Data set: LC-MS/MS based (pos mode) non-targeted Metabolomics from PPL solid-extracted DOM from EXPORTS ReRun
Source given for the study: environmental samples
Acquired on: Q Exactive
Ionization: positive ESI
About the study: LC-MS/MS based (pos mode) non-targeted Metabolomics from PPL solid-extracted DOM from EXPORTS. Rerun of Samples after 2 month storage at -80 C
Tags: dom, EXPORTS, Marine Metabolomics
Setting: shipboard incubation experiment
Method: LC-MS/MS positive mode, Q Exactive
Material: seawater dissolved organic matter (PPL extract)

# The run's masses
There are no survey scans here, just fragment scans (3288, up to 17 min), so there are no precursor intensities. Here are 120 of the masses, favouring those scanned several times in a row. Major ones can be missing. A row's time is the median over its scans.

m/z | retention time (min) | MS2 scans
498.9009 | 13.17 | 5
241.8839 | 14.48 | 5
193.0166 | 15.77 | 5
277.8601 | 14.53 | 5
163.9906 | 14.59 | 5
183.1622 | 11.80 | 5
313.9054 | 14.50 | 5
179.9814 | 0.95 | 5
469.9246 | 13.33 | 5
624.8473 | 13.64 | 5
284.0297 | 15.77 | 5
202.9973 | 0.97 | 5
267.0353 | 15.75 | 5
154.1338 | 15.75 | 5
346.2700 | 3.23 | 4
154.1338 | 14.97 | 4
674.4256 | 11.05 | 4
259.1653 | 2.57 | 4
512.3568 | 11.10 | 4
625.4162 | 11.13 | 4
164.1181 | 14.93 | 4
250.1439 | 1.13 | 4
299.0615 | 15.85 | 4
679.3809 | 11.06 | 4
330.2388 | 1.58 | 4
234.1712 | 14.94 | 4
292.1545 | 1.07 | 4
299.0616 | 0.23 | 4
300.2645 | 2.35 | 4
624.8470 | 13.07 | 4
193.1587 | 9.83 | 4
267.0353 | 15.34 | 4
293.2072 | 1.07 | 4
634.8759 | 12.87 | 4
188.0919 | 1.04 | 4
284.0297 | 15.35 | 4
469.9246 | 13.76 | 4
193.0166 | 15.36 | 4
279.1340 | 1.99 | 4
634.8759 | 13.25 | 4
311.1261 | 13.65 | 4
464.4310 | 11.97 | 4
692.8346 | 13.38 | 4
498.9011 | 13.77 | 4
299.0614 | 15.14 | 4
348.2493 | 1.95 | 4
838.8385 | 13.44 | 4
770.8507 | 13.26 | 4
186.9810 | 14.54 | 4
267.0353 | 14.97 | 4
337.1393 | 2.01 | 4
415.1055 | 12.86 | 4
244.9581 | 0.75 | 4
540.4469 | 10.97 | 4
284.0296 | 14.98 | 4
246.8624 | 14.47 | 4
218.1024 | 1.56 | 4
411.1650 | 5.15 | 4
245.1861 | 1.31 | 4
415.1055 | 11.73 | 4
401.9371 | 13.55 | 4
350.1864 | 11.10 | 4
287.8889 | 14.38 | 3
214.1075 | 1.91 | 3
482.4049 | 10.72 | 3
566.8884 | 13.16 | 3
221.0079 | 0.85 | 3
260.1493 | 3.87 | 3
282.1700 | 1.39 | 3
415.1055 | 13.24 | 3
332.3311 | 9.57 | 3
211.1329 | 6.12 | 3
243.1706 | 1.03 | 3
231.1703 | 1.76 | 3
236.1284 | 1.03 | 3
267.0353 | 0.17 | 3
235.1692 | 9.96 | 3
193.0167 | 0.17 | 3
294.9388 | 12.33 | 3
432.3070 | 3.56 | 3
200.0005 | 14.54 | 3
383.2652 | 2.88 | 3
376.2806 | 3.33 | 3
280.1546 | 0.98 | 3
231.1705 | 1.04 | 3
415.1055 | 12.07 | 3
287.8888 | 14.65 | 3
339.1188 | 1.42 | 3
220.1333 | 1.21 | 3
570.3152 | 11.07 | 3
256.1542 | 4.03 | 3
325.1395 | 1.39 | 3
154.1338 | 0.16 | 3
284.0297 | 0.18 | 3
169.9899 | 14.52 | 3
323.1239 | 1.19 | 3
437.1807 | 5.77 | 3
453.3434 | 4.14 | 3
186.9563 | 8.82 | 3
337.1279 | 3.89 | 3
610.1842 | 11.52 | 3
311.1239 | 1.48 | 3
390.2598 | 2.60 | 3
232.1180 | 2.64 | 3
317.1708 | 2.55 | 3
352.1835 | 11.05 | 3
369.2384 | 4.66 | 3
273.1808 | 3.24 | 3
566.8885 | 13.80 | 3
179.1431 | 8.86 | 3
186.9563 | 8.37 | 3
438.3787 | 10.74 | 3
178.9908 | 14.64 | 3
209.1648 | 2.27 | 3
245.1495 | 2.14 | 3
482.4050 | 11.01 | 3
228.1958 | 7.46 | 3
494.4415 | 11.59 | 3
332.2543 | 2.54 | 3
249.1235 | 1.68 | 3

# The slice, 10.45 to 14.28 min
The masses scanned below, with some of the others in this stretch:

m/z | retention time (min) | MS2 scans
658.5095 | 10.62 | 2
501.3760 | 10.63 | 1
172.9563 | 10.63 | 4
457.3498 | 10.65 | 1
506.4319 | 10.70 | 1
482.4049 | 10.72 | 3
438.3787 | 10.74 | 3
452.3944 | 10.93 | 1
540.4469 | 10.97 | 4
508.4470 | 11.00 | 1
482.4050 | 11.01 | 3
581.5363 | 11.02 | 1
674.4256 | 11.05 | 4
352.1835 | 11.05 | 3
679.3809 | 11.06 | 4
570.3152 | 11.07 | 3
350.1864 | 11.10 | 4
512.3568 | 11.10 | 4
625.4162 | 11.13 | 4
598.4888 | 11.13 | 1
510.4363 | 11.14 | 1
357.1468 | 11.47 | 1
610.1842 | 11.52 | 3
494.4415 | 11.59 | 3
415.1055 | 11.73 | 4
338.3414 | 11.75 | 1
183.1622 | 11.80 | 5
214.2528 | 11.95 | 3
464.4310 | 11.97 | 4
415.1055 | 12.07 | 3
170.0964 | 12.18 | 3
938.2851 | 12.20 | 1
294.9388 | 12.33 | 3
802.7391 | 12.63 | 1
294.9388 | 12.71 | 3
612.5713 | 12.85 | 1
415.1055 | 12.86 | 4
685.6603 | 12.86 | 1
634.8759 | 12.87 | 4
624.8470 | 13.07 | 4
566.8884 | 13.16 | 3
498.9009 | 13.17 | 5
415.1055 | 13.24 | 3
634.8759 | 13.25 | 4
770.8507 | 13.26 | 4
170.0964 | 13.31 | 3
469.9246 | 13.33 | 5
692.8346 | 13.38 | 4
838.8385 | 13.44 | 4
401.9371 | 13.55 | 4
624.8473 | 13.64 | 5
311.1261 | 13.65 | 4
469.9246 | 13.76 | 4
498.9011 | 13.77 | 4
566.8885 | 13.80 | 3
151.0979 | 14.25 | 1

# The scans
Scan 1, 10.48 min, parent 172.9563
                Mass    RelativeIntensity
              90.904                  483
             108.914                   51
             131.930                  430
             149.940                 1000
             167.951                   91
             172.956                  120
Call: Likely inorganic or metal-containing ion.

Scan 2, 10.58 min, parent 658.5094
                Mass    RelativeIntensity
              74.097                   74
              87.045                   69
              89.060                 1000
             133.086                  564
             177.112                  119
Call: Likely formula C33H68O11 ([M+NH4]+, ion C33H72NO11+). Class: Organooxygen compounds.
Possible structures for C33H68O11 [M+NH4]+ (probability):
- 23% C13-Alcohol-10-ethoxylate, CCCCCCCCCCCCCOCCOCCOCCOCCOCCOCCOCCOCCOCCOCCO
- 20% CCCCCCCCCCCC(C)OCCOCCOCCOCCOCCOCCOCCOCCOCCOCCO
- 5% CC(C)CCCCCCCCCCOCCOCCOCCOCCOCCOCCOCCOCCOCCOCCO
- 52% none of these
Peaks:
- 87.045: C4H7O2+
- 89.060: C4H9O2+
- 133.086: C6H13O3+
- 177.112: C8H17O4+

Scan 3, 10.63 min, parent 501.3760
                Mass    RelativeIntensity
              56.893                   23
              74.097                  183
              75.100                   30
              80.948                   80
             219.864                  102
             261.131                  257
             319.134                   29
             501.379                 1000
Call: Likely formula C26H54O7 ([M+Na]+, ion C26H54NaO7+).

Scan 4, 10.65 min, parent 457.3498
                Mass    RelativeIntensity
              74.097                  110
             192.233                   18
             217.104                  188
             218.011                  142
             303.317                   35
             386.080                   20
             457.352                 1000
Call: Best ion formula, uncertain: C24H50NaO6+. This scan alone may not settle the call.

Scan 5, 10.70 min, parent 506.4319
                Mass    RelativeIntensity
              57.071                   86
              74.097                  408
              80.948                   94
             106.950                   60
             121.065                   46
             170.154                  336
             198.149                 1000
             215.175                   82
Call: Tentative formulas, best first: C30H56N3O3+, score 0.70. If right, neutral C30H55N3O3, [M+H]+. Assuming C30H56N3O3+: assigned product ions: 215.175 C11H23N2O2+, 198.149 C11H20NO2+, 170.154 C10H20NO+, 121.065 C8H9O+, 74.097 C4H12N+, 57.071 C4H9+. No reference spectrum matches.

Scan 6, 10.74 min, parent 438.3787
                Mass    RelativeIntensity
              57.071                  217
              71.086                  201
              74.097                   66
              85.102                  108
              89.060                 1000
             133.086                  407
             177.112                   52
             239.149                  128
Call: Likely formula C23H48O6 ([M+NH4]+, ion C23H52NO6+). Class: Organooxygen compounds.
Peaks:
- 57.071: C4H9+
- 71.086: C5H11+
- 85.102: C6H13+
- 239.149: C10H23O6+

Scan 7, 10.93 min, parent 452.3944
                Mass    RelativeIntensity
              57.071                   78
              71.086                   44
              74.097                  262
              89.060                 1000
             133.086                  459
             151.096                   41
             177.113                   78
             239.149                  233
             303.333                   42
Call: Composition C24H54NO6+; not identified further. Class: Organooxygen compounds.
Peaks:
- 57.071: C4H9+
- 71.086: C5H11+
- 239.149: C10H23O6+

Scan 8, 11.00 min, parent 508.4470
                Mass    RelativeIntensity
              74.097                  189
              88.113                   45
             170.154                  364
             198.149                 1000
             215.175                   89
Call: Tentative formulas, best first: C30H58N3O3+, score 0.64. If right, neutral C30H57N3O3, [M+H]+. Assuming C30H58N3O3+: assigned ions: 215.175 C11H23N2O2+, 198.149 C11H20NO2+, 170.154 C10H20NO+, 88.113 C5H14N+, 74.097 C4H12N+. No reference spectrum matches.

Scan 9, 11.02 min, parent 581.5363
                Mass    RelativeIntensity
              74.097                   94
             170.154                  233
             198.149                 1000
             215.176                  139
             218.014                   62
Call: Tentative formulas, best first: C34H69N4O3+, score 0.69. If right, neutral C34H68N4O3, [M+H]+. Assuming C34H69N4O3+: fragments: 215.176 C11H23N2O2+, 198.149 C11H20NO2+, 170.154 C10H20NO+, 74.097 C4H12N+. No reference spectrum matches.

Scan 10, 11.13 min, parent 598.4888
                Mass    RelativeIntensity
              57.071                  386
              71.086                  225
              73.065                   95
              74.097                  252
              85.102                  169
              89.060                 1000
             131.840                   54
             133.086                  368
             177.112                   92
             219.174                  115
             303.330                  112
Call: Composition C31H68NO9+; not identified further. Class: Organooxygen compounds.
Peaks:
- 57.071: C4H9+
- 71.086: C5H11+
- 73.065: C4H9O+
- 85.102: C6H13+

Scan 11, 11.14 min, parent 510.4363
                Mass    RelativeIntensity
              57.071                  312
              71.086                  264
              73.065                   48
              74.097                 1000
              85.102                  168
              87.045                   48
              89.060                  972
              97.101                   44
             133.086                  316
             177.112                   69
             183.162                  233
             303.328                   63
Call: Composition C27H60NO7+; not identified further. Class: Organooxygen compounds.
Peaks:
- 57.071: C4H9+
- 71.086: C5H11+
- 73.065: C4H9O+
- 85.102: C6H13+
- 87.045: C4H7O2+
- 97.101: C7H13+

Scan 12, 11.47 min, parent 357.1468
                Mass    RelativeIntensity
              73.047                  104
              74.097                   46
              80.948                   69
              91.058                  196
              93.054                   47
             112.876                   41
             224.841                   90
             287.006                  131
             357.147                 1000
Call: Low-mass fragments fit 93.054 C3H9O3+, 74.097 C4H12N+. Formula: undetermined. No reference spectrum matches.

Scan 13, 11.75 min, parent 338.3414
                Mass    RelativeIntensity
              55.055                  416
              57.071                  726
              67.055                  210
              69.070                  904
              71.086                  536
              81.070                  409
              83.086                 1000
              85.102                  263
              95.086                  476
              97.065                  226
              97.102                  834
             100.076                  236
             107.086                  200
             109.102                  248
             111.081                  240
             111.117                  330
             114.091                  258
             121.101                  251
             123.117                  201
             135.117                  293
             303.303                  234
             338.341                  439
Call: FA 22:1 amide, C22H43NO, [M+H]+ (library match). The chain is known only by its carbons and double bonds. Compound class: fatty acid amide.
Peaks:
- 55.055: C4H7+
- 57.071: C4H9+
- 67.055: C5H7+
- 69.070: C5H9+
- 71.086: C5H11+
- 81.070: C6H9+
- 83.086: C6H11+
- 85.102: C6H13+
- 95.086: C7H11+
- 97.065: C6H9O+
- 97.102: C7H13+
- 100.076: C5H10NO+
- 107.086: C8H11+
- 109.102: C8H13+
- 111.081: C7H11O+
- 111.117: C8H15+
- 114.091: C6H12NO+
- 121.101: C9H13+
- 123.117: C9H15+
- 135.117: C10H15+
- 338.341: C22H44NO+ (precursor)

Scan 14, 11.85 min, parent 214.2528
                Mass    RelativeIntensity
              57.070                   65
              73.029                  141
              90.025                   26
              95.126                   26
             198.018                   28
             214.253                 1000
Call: Composition C14H32N+; not identified further.

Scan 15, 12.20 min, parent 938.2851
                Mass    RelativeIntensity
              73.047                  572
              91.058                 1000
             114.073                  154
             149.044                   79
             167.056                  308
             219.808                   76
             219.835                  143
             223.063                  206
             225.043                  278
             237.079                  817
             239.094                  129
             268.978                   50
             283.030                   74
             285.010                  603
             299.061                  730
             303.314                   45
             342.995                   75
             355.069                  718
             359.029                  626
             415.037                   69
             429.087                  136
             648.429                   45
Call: Likely siloxane background ion.

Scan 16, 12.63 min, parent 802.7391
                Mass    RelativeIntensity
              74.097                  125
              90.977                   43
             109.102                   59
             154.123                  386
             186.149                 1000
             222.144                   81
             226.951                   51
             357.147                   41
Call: Low-mass fragments fit 154.123 C9H16NO+, 109.102 C8H13+, 74.097 C4H12N+. Formula: undetermined. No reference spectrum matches.

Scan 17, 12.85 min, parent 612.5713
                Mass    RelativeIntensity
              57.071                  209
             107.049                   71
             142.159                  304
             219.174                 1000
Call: The ion is best explained as C41H74NO2+.
Peaks:
- 57.071: C4H9+
- 107.049: C7H7O+
- 142.159: C9H20N+
- 219.174: C15H23O+

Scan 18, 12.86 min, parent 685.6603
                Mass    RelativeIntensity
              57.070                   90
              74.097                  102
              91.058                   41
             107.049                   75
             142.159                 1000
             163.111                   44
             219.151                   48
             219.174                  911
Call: Formula only (level 4): ion C45H85N2O2+; adduct uncertain.
Peaks:
- 57.070: C4H9+
- 74.097: C4H12N+
- 107.049: C7H7O+
- 142.159: C9H20N+
- 163.111: C11H15O+
- 219.174: C15H23O+

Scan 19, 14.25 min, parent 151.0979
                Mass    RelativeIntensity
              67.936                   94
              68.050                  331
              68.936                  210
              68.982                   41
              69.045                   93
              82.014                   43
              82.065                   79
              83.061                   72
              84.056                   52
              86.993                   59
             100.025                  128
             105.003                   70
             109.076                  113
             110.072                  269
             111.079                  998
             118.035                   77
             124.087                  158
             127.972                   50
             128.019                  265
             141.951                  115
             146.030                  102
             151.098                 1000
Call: Composition C7H11N4+; not identified further.
Peaks:
- 68.050: C4H6N+ (loss of C3H5N3)
- 69.045: C3H5N2+ (loss of C4H6N2)
- 82.065: C5H8N+ (loss of C2H3N3)
- 83.061: C4H7N2+ (loss of C3H4N2)
- 84.056: C3H6N3+ (loss of C4H5N)
- 109.076: C6H9N2+ (loss of CH2N2)
- 110.072: C5H8N3+ (loss of C2H3N)
- 124.087: C6H10N3+ (loss of HCN)
- 151.098: C7H11N4+ (precursor)

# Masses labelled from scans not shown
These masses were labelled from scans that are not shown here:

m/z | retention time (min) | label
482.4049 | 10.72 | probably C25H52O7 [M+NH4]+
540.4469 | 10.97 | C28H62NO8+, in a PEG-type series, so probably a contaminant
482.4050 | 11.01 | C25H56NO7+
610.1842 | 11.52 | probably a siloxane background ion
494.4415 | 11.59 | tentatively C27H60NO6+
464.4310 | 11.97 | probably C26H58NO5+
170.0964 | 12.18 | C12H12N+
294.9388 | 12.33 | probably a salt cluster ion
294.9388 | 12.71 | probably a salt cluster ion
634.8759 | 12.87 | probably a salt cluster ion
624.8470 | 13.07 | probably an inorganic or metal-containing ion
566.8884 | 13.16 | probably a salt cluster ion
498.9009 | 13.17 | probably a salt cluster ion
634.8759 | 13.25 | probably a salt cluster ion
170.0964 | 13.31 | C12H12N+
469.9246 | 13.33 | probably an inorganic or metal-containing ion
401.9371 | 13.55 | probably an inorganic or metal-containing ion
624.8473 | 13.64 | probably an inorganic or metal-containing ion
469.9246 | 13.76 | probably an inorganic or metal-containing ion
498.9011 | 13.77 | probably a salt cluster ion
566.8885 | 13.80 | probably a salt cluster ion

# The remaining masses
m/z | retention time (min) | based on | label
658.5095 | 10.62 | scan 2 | probably C33H68O11 [M+NH4]+
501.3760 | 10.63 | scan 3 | probably C26H54O7 [M+Na]+
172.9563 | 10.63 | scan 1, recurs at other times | probably an inorganic or metal-containing ion (perhaps background, or a peak's tail)
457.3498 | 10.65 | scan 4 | tentatively C24H50NaO6+
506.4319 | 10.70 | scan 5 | unknown
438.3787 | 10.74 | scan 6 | probably C23H48O6 [M+NH4]+
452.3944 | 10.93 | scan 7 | C24H54NO6+
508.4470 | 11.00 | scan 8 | unknown
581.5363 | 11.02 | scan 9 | unknown
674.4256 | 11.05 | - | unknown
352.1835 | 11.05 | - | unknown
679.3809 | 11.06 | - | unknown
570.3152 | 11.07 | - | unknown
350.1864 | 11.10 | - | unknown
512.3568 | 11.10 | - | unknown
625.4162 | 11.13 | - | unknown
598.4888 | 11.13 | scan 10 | C31H68NO9+
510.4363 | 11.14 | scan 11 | C27H60NO7+
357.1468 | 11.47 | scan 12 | unknown
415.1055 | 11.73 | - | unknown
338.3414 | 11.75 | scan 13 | putatively FA 22:1 amide, C22H43NO [M+H]+, usually a lab contaminant
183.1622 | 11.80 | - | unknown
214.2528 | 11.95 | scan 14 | probably C14H32N+
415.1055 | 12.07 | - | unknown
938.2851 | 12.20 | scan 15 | probably a siloxane background ion
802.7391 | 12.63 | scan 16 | unknown
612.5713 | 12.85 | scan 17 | C41H74NO2+
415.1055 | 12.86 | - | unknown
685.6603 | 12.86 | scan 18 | C45H85N2O2+
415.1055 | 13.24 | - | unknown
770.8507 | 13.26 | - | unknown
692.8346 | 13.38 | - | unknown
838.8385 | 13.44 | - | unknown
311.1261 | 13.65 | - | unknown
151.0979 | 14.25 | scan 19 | C7H11N4+